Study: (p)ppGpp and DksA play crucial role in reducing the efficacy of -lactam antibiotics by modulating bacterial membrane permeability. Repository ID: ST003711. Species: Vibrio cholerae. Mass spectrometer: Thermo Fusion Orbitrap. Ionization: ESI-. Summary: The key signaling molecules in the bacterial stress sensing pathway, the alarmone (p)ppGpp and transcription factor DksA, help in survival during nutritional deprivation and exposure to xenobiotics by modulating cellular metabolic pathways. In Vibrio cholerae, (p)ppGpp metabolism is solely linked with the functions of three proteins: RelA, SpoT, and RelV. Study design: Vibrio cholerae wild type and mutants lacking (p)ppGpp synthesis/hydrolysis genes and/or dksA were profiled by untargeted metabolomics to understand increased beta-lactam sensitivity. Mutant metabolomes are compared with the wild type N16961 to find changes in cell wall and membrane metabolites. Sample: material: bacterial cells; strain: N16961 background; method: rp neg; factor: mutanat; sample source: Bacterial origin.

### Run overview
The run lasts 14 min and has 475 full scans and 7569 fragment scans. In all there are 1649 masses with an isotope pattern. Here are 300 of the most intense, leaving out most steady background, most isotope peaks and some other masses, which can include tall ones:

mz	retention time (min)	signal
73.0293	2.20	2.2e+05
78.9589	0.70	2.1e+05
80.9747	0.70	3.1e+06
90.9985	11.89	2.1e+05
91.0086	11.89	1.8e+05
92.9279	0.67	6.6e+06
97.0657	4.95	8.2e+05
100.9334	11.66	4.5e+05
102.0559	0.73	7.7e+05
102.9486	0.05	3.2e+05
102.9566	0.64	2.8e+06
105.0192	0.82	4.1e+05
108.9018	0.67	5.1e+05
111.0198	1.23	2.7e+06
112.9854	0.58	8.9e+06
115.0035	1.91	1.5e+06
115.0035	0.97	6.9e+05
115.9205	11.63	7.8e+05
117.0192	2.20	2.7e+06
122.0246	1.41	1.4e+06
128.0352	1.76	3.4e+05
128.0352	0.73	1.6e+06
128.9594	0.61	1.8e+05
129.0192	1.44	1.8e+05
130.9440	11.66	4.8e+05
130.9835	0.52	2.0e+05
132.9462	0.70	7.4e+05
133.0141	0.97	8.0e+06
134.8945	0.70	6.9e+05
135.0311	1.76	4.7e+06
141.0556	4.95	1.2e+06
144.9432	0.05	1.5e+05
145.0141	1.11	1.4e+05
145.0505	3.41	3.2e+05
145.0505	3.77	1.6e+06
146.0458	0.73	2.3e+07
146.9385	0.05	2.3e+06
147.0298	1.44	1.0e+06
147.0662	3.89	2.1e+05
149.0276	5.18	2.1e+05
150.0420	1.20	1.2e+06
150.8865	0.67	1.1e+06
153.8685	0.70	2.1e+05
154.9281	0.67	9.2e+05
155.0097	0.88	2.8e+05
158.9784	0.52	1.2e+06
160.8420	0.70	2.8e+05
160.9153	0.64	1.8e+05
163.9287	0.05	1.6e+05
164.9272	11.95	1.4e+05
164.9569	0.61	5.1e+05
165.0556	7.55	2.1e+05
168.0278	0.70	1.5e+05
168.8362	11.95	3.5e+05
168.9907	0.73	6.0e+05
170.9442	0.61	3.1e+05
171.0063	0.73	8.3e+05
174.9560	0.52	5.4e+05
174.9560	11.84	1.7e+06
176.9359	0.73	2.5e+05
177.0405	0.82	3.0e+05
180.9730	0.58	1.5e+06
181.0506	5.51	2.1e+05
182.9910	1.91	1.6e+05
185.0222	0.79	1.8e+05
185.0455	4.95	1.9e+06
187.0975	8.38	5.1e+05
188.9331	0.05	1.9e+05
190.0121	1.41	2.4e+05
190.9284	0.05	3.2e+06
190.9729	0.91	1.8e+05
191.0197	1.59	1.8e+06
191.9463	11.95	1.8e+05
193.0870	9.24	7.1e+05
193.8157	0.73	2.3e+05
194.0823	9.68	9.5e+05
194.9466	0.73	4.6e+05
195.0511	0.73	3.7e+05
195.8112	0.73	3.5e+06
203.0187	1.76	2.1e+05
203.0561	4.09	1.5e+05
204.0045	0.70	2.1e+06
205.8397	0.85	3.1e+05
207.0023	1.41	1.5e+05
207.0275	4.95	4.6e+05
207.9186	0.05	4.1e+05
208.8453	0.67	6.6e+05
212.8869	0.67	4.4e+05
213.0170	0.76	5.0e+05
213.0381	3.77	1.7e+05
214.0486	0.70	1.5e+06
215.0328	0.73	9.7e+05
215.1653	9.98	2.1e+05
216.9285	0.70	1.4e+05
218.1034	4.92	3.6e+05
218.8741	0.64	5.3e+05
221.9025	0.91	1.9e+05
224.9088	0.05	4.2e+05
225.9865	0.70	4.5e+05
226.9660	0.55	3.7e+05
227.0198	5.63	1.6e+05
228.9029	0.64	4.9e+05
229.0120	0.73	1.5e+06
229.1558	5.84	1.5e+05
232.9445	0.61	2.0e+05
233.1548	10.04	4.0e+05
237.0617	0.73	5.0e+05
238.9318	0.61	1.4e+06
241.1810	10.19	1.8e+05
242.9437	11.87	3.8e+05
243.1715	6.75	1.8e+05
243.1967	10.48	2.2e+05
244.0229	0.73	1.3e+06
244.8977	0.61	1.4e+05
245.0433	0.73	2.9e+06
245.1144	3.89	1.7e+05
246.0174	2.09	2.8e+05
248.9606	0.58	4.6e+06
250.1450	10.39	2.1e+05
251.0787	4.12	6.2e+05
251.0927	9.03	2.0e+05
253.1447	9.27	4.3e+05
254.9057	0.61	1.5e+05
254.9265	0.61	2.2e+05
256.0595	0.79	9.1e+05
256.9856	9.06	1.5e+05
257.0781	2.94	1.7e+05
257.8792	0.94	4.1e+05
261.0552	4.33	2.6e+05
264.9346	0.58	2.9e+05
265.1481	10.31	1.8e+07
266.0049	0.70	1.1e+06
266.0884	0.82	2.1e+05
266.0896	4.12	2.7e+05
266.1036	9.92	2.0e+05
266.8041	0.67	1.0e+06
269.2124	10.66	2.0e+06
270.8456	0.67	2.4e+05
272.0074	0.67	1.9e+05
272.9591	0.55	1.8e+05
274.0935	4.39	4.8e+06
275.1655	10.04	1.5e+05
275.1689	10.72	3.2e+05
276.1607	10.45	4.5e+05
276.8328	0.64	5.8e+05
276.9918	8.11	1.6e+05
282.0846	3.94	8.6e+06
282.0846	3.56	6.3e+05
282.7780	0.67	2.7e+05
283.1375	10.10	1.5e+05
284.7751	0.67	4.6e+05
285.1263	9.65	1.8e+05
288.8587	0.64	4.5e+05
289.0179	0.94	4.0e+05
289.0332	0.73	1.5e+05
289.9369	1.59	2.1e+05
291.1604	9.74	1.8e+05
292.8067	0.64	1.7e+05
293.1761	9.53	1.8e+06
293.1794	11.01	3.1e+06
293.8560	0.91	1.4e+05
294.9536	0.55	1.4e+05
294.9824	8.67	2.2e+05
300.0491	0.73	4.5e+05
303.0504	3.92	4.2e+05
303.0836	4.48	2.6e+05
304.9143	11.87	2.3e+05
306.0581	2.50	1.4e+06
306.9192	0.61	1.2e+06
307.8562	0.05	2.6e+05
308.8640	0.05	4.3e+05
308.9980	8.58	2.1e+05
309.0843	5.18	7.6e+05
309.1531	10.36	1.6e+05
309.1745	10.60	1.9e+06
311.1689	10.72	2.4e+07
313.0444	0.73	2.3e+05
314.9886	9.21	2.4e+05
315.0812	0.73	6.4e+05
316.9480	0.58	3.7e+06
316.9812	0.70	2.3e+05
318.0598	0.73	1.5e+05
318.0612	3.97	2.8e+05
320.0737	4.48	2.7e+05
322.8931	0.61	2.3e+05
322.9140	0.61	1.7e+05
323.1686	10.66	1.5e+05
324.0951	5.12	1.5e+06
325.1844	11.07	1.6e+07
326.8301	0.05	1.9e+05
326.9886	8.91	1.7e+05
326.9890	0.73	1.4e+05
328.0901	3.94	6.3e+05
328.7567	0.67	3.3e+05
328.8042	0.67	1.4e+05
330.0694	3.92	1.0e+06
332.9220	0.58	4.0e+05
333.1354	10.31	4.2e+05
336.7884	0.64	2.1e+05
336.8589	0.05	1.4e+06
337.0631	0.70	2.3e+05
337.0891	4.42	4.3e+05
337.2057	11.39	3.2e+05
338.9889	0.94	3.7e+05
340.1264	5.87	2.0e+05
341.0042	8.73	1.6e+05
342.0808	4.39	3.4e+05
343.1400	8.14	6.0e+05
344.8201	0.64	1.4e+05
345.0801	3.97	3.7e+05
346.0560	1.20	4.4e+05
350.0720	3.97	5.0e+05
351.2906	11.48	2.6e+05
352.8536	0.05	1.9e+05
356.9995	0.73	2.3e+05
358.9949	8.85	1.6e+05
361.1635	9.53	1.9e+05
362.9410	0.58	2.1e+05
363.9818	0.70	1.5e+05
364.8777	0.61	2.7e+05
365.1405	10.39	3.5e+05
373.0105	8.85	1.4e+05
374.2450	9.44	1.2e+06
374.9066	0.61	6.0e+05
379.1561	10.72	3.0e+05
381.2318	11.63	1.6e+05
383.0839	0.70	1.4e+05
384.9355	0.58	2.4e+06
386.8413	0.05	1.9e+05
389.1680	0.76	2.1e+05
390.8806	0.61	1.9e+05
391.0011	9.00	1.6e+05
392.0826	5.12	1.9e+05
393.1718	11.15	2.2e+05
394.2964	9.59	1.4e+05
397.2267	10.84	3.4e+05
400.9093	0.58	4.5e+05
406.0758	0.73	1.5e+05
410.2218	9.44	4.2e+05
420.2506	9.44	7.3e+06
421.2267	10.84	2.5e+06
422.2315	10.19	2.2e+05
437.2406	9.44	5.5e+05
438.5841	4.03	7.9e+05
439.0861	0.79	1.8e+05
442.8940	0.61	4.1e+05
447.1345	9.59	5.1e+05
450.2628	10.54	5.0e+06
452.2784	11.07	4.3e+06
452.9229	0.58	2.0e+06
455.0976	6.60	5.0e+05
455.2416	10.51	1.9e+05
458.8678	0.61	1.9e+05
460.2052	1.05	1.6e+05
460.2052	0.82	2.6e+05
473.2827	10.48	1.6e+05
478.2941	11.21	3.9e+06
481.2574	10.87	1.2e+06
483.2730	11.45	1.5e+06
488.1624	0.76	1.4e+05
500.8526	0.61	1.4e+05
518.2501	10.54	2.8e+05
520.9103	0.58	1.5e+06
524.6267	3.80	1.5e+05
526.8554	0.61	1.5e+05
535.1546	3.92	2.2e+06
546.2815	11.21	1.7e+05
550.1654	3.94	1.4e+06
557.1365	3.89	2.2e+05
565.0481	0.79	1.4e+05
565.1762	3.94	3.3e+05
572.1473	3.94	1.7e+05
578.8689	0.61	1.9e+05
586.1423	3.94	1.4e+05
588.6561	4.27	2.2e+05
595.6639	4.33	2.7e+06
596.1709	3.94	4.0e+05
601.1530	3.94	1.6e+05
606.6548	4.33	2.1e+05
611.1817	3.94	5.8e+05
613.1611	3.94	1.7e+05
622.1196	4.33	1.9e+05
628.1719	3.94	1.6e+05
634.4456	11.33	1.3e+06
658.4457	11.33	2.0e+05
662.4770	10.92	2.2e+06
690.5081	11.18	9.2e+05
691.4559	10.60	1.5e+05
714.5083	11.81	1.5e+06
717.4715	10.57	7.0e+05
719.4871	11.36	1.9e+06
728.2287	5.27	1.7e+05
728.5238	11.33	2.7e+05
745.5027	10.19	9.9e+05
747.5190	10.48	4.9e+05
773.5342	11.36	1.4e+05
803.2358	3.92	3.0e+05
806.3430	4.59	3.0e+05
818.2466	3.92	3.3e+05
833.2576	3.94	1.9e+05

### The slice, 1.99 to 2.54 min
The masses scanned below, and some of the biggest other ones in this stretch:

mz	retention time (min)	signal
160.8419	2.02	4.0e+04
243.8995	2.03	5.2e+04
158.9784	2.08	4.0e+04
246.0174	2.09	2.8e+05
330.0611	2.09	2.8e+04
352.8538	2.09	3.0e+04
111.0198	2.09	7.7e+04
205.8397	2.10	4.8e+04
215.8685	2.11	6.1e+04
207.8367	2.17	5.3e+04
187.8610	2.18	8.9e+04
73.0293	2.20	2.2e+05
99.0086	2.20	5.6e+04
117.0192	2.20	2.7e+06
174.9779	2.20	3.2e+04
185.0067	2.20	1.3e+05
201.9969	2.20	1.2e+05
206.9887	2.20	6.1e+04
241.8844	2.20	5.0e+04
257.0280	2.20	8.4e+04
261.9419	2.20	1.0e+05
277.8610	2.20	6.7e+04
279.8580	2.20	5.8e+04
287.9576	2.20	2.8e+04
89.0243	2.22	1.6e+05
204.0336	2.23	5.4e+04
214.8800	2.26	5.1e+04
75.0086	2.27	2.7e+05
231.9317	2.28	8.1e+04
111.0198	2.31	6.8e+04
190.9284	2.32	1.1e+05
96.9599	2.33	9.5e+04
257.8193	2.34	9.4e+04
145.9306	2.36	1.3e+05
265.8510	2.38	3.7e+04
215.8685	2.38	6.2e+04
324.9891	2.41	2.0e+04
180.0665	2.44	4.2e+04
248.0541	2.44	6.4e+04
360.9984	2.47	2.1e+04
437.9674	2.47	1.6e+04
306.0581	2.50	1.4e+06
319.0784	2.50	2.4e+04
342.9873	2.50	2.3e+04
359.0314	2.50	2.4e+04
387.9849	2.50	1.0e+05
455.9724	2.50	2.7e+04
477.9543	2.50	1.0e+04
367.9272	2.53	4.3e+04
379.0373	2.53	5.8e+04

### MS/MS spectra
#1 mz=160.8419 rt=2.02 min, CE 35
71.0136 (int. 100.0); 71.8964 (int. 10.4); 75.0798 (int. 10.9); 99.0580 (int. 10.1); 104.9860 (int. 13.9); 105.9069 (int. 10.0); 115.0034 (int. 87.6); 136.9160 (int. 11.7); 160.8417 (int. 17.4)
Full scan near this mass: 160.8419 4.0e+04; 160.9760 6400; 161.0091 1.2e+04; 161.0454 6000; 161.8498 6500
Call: No confident formula. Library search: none.

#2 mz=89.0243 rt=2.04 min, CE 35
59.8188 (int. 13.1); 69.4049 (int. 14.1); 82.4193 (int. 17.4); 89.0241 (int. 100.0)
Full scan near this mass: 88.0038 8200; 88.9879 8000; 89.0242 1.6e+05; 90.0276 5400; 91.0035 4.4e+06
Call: The ion is C3H5O3-. This scan alone may not settle the call.

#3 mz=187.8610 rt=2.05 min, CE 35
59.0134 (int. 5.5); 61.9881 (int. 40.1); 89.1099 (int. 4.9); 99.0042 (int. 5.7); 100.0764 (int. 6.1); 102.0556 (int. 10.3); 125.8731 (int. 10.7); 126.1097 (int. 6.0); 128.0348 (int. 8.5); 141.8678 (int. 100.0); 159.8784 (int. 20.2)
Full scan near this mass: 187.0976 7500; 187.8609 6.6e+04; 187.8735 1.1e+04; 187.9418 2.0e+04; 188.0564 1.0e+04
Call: Likely inorganic or metal-containing ion.

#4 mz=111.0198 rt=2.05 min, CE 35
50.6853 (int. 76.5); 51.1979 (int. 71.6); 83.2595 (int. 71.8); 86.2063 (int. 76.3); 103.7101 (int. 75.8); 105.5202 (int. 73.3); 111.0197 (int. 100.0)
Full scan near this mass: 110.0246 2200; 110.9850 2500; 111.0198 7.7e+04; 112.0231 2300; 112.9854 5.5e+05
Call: Ion formula probably C4H3N2O2-. May be an in-source fragment. Some main peaks are unassigned, so the spectrum may be mixed.

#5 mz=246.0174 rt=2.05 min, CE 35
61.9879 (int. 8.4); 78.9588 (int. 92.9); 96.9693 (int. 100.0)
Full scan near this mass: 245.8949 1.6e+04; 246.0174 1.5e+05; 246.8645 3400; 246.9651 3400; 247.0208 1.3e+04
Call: [M-H]- of C8H10NO6P, probably Pyridoxal 5'-phosphate, Cc1ncc(COP(=O)(O)O)c(C=O)c1O.
Peaks:
- 78.9588 O3P- metaphosphate
- 96.9693 H2O4P- dihydrogen phosphate
Structure candidates for C8H10NO6P [M-H]-, most likely first:
- Pyridoxal 5'-phosphate, Cc1ncc(COP(=O)(O)O)c(C=O)c1O 0.78
- 2-(4-nitrophenyl)ethyl dihydrogen phosphate, O=[N+]([O-])c1ccc(CCOP(=O)(O)O)cc1 0.07
- other 0.15

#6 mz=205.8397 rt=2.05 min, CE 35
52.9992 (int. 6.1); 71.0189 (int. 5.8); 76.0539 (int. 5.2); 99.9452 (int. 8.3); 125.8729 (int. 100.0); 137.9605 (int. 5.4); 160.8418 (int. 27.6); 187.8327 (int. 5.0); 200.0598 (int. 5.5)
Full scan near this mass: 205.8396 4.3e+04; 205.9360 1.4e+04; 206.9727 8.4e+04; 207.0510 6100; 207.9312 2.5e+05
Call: Likely inorganic or metal-containing ion.

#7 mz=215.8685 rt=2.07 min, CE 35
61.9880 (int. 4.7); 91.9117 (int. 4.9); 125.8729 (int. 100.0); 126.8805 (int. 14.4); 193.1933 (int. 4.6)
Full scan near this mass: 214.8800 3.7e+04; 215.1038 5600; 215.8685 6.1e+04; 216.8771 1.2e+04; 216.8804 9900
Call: Likely inorganic or metal-containing ion.

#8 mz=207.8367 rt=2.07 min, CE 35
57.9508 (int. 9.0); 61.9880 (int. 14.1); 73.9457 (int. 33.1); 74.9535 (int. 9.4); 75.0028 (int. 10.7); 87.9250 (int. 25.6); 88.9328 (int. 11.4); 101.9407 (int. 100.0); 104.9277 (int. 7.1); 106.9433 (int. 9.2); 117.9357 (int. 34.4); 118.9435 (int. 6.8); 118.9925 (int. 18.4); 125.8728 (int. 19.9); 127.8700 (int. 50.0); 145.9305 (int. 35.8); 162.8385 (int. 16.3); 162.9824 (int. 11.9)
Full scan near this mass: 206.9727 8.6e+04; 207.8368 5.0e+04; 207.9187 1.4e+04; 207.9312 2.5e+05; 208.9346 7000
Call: Likely inorganic or metal-containing ion. The spectrum may be mixed.

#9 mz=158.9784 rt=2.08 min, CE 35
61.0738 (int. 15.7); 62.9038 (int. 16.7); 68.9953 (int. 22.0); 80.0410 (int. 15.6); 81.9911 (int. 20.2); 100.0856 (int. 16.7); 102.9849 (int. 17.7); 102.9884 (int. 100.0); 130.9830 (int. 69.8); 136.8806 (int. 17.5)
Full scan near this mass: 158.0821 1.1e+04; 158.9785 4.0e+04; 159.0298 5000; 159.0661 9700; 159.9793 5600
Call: Reads as magnesium adduct ion (MgC3H3O6-).

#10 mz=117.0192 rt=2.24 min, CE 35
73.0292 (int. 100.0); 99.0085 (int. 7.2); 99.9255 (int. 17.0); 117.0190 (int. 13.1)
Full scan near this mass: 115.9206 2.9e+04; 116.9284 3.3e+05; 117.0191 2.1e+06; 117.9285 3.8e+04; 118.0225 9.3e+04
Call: [M-H]- of C4H6O4, probably Succinic acid, O=C(O)CCC(=O)O.
Peaks:
- 73.0292 C3H5O2- loss of CO2
- 99.0085 C4H3O3- loss of H2O
- 117.0190 C4H5O4- (precursor)
Structure candidates for C4H6O4 [M-H]-, most likely first:
- Succinic acid, O=C(O)CCC(=O)O 0.75
- other 0.25

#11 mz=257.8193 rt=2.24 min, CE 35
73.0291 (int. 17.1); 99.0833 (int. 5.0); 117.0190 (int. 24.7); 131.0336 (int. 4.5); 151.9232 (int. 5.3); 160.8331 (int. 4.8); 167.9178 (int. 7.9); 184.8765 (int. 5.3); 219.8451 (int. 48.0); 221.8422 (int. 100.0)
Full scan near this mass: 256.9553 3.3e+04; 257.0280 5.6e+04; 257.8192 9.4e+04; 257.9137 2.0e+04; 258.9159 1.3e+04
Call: Likely inorganic or metal-containing ion.

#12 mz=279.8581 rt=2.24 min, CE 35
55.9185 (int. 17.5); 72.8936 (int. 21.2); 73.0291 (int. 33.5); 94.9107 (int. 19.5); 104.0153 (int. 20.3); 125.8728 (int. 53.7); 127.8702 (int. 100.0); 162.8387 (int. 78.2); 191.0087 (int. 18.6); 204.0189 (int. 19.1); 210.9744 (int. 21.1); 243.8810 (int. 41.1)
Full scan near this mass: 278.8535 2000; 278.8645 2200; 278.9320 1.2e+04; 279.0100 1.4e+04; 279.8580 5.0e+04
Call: Likely inorganic or metal-containing ion.

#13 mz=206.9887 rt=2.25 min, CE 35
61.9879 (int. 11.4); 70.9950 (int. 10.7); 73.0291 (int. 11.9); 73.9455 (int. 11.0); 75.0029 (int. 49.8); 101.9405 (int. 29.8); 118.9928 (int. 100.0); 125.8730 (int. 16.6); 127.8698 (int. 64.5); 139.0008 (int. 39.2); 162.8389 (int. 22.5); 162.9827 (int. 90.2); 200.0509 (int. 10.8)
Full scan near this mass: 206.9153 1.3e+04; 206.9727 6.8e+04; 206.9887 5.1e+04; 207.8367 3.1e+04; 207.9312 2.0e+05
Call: Ion formula probably C5HF6O2-. The call may need more than this one scan. Some main peaks are unassigned, so the spectrum may be mixed. The spectrum may be mixed.

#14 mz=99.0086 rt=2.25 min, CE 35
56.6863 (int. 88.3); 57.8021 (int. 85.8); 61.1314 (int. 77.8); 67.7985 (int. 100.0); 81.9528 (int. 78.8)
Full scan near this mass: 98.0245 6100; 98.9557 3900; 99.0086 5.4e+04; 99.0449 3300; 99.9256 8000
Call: Ion formula probably C4H3O3-. This ion alone may not settle the call. Some main peaks are unassigned, so the spectrum may be mixed.

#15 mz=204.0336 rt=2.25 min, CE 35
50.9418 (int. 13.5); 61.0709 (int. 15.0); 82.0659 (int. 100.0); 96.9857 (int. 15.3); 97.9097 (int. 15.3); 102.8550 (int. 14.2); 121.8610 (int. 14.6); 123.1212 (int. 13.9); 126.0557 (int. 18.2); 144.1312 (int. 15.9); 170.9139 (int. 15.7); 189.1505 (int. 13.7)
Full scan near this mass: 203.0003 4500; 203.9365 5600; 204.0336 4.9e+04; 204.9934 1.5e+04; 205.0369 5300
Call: Ion formula probably C7H10NO4S-. This scan alone may not settle the call. Some main peaks are unassigned, so the spectrum may be mixed.

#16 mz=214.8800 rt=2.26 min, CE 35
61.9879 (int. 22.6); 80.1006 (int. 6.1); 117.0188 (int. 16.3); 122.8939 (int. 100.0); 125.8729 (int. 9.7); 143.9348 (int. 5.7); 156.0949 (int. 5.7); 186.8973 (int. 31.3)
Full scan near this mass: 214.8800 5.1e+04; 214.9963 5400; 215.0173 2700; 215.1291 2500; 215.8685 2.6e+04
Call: Likely inorganic or metal-containing ion. This scan alone may not settle the call.

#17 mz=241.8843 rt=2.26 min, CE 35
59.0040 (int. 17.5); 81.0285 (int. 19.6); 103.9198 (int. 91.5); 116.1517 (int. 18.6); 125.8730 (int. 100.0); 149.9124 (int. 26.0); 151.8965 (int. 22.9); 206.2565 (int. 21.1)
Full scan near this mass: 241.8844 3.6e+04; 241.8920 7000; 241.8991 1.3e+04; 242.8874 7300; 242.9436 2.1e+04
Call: Likely inorganic or metal-containing ion.

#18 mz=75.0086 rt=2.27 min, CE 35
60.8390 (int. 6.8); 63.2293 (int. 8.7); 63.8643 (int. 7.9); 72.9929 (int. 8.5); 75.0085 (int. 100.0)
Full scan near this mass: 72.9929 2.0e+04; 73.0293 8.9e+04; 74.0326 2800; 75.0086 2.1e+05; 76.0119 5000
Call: The ion is C2H3O3-. This scan alone may not settle the call.

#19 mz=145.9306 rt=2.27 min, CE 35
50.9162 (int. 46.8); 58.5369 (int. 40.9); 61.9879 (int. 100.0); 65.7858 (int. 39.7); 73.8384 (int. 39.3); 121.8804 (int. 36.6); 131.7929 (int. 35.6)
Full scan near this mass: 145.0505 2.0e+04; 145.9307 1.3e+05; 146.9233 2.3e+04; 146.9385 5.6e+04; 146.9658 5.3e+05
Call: Likely inorganic or metal-containing ion. This scan alone may not settle the call.

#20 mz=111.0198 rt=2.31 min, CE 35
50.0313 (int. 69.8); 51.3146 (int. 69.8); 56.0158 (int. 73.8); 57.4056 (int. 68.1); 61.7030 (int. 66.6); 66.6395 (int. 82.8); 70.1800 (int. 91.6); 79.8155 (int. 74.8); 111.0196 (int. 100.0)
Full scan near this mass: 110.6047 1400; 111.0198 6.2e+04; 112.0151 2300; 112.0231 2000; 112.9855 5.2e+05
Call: Ion formula probably C4H3N2O2-. May be an in-source fragment. Some main peaks are unassigned, so the spectrum may be mixed.

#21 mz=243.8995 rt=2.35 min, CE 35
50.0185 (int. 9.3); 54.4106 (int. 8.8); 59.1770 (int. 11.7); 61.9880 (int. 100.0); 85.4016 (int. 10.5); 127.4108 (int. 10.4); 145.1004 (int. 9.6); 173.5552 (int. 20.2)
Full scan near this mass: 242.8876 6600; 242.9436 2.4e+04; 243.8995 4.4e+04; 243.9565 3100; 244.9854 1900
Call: Likely inorganic or metal-containing ion. This scan alone may not settle the call.

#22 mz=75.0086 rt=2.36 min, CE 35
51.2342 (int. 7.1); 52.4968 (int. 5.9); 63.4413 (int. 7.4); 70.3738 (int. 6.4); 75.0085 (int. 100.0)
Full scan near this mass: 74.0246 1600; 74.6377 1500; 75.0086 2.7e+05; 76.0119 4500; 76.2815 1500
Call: The ion is C2H3O3-. This scan alone may not settle the call.

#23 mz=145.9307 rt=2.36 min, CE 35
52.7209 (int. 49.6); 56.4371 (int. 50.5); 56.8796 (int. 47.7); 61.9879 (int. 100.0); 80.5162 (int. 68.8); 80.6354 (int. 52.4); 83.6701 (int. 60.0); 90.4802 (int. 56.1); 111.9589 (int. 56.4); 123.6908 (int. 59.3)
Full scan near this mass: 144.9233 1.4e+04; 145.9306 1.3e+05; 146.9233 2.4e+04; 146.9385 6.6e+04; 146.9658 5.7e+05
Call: Likely inorganic or metal-containing ion. This scan alone may not settle the call.

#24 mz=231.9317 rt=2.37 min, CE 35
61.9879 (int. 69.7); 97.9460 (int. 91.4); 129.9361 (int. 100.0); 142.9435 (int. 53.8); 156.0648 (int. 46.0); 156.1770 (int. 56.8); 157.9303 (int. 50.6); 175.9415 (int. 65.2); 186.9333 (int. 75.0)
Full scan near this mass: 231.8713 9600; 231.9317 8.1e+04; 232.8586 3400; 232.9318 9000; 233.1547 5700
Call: Likely inorganic or metal-containing ion.

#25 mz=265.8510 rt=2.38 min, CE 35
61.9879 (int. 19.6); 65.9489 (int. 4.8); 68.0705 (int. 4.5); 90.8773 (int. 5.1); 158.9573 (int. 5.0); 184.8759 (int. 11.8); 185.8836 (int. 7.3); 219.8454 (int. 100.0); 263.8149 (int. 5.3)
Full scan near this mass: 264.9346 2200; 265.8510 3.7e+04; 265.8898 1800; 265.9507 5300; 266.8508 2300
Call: Likely inorganic or metal-containing ion.

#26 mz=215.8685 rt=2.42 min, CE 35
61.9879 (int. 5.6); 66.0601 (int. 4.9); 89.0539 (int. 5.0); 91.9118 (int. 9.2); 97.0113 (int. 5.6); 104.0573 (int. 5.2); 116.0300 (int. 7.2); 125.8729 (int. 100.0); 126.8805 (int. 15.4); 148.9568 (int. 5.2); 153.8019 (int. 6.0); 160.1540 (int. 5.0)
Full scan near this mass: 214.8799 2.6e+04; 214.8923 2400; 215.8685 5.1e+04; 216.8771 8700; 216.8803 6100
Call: Likely inorganic or metal-containing ion.

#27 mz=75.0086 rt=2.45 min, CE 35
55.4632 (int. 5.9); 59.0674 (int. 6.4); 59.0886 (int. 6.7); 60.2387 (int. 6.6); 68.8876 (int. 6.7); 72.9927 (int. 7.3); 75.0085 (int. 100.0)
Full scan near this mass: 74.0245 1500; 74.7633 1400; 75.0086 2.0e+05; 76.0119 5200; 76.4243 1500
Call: The ion is C2H3O3-. This scan alone may not settle the call.

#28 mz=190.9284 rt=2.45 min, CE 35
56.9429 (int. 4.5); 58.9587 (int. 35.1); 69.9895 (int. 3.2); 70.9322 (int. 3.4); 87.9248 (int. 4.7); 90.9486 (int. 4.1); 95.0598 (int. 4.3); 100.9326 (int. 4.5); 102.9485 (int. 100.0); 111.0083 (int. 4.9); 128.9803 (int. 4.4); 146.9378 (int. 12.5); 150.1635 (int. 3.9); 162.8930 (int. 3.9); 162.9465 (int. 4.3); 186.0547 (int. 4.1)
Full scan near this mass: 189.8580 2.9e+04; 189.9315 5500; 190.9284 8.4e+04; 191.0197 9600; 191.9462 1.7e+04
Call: Likely inorganic or metal-containing ion.

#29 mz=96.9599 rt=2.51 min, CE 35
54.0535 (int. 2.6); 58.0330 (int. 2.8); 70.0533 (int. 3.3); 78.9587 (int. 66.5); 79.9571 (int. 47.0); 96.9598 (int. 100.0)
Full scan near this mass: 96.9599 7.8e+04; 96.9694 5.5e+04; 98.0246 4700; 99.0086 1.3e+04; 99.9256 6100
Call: Likely inorganic or metal-containing ion.

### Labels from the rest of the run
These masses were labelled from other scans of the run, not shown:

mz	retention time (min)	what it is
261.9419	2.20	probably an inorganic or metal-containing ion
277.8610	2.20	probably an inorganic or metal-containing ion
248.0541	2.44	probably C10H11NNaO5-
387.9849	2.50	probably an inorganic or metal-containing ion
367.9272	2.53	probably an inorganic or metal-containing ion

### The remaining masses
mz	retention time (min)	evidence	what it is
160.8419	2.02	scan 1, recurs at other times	not assigned (perhaps background, or a peak's tail)
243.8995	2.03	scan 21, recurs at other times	probably an inorganic or metal-containing ion (perhaps background, or a peak's tail)
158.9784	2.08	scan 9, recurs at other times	probably a magnesium adduct ion (perhaps background, or a peak's tail)
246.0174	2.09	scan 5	likely Pyridoxal 5'-phosphate, C8H10NO6P [M-H]-
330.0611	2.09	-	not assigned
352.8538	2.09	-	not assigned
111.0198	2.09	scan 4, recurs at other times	tentatively C4H3N2O2- (the spectrum may be mixed) (perhaps background, or a peak's tail)
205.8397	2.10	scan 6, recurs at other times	probably an inorganic or metal-containing ion (perhaps background, or a peak's tail)
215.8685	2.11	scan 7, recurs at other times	probably an inorganic or metal-containing ion (perhaps background, or a peak's tail)
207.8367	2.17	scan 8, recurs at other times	probably an inorganic or metal-containing ion (perhaps background, or a peak's tail)
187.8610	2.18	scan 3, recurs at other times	probably an inorganic or metal-containing ion (perhaps background, or a peak's tail)
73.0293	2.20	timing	probably an in-source fragment of the molecule that gives 117.0192 (likely Succinic acid)
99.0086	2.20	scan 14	tentatively C4H3O3- (the spectrum may be mixed)
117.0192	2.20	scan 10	likely Succinic acid, C4H6O4 [M-H]-
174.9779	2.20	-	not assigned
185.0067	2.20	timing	probably [M-H+HCOONa]- of the molecule that gives 117.0192 (likely Succinic acid)
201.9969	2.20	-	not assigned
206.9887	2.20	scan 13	tentatively C5HF6O2- (the spectrum may be mixed)
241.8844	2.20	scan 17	probably an inorganic or metal-containing ion
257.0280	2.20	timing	probably [2M+Na-2H]- of the molecule that gives 117.0192 (likely Succinic acid)
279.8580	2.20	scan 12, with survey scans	probably an isotope peak of 277.8610
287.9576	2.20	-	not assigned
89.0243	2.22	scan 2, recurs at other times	probably C3H5O3- (perhaps background, or a peak's tail)
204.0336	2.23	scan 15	tentatively C7H10NO4S- (the spectrum may be mixed)
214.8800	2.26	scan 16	probably an inorganic or metal-containing ion
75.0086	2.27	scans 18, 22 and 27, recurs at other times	probably C2H3O3- (perhaps background, or a peak's tail)
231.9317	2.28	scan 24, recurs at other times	probably an inorganic or metal-containing ion (perhaps background, or a peak's tail)
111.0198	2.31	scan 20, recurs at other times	tentatively C4H3N2O2- (the spectrum may be mixed) (perhaps background, or a peak's tail)
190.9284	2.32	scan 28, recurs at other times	probably an inorganic or metal-containing ion (perhaps background, or a peak's tail)
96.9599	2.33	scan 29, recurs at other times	probably an inorganic or metal-containing ion (perhaps background, or a peak's tail)
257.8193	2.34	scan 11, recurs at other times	probably an inorganic or metal-containing ion (perhaps background, or a peak's tail)
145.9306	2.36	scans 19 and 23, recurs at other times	probably an inorganic or metal-containing ion (perhaps background, or a peak's tail)
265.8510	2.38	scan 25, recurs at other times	probably an inorganic or metal-containing ion (perhaps background, or a peak's tail)
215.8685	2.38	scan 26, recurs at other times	probably an inorganic or metal-containing ion (perhaps background, or a peak's tail)
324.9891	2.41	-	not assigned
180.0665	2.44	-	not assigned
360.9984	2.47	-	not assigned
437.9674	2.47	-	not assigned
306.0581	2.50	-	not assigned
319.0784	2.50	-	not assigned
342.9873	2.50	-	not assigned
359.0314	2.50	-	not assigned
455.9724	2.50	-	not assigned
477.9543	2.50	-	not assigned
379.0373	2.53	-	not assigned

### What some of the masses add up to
- At 2.20 min, 4 masses probably come from one molecule, likely Succinic acid (C4H6O4): 117.0192 [M-H]-, 185.0067 [M-H+HCOONa]-, 257.0280 [2M+Na-2H]- and 73.0293 fragment.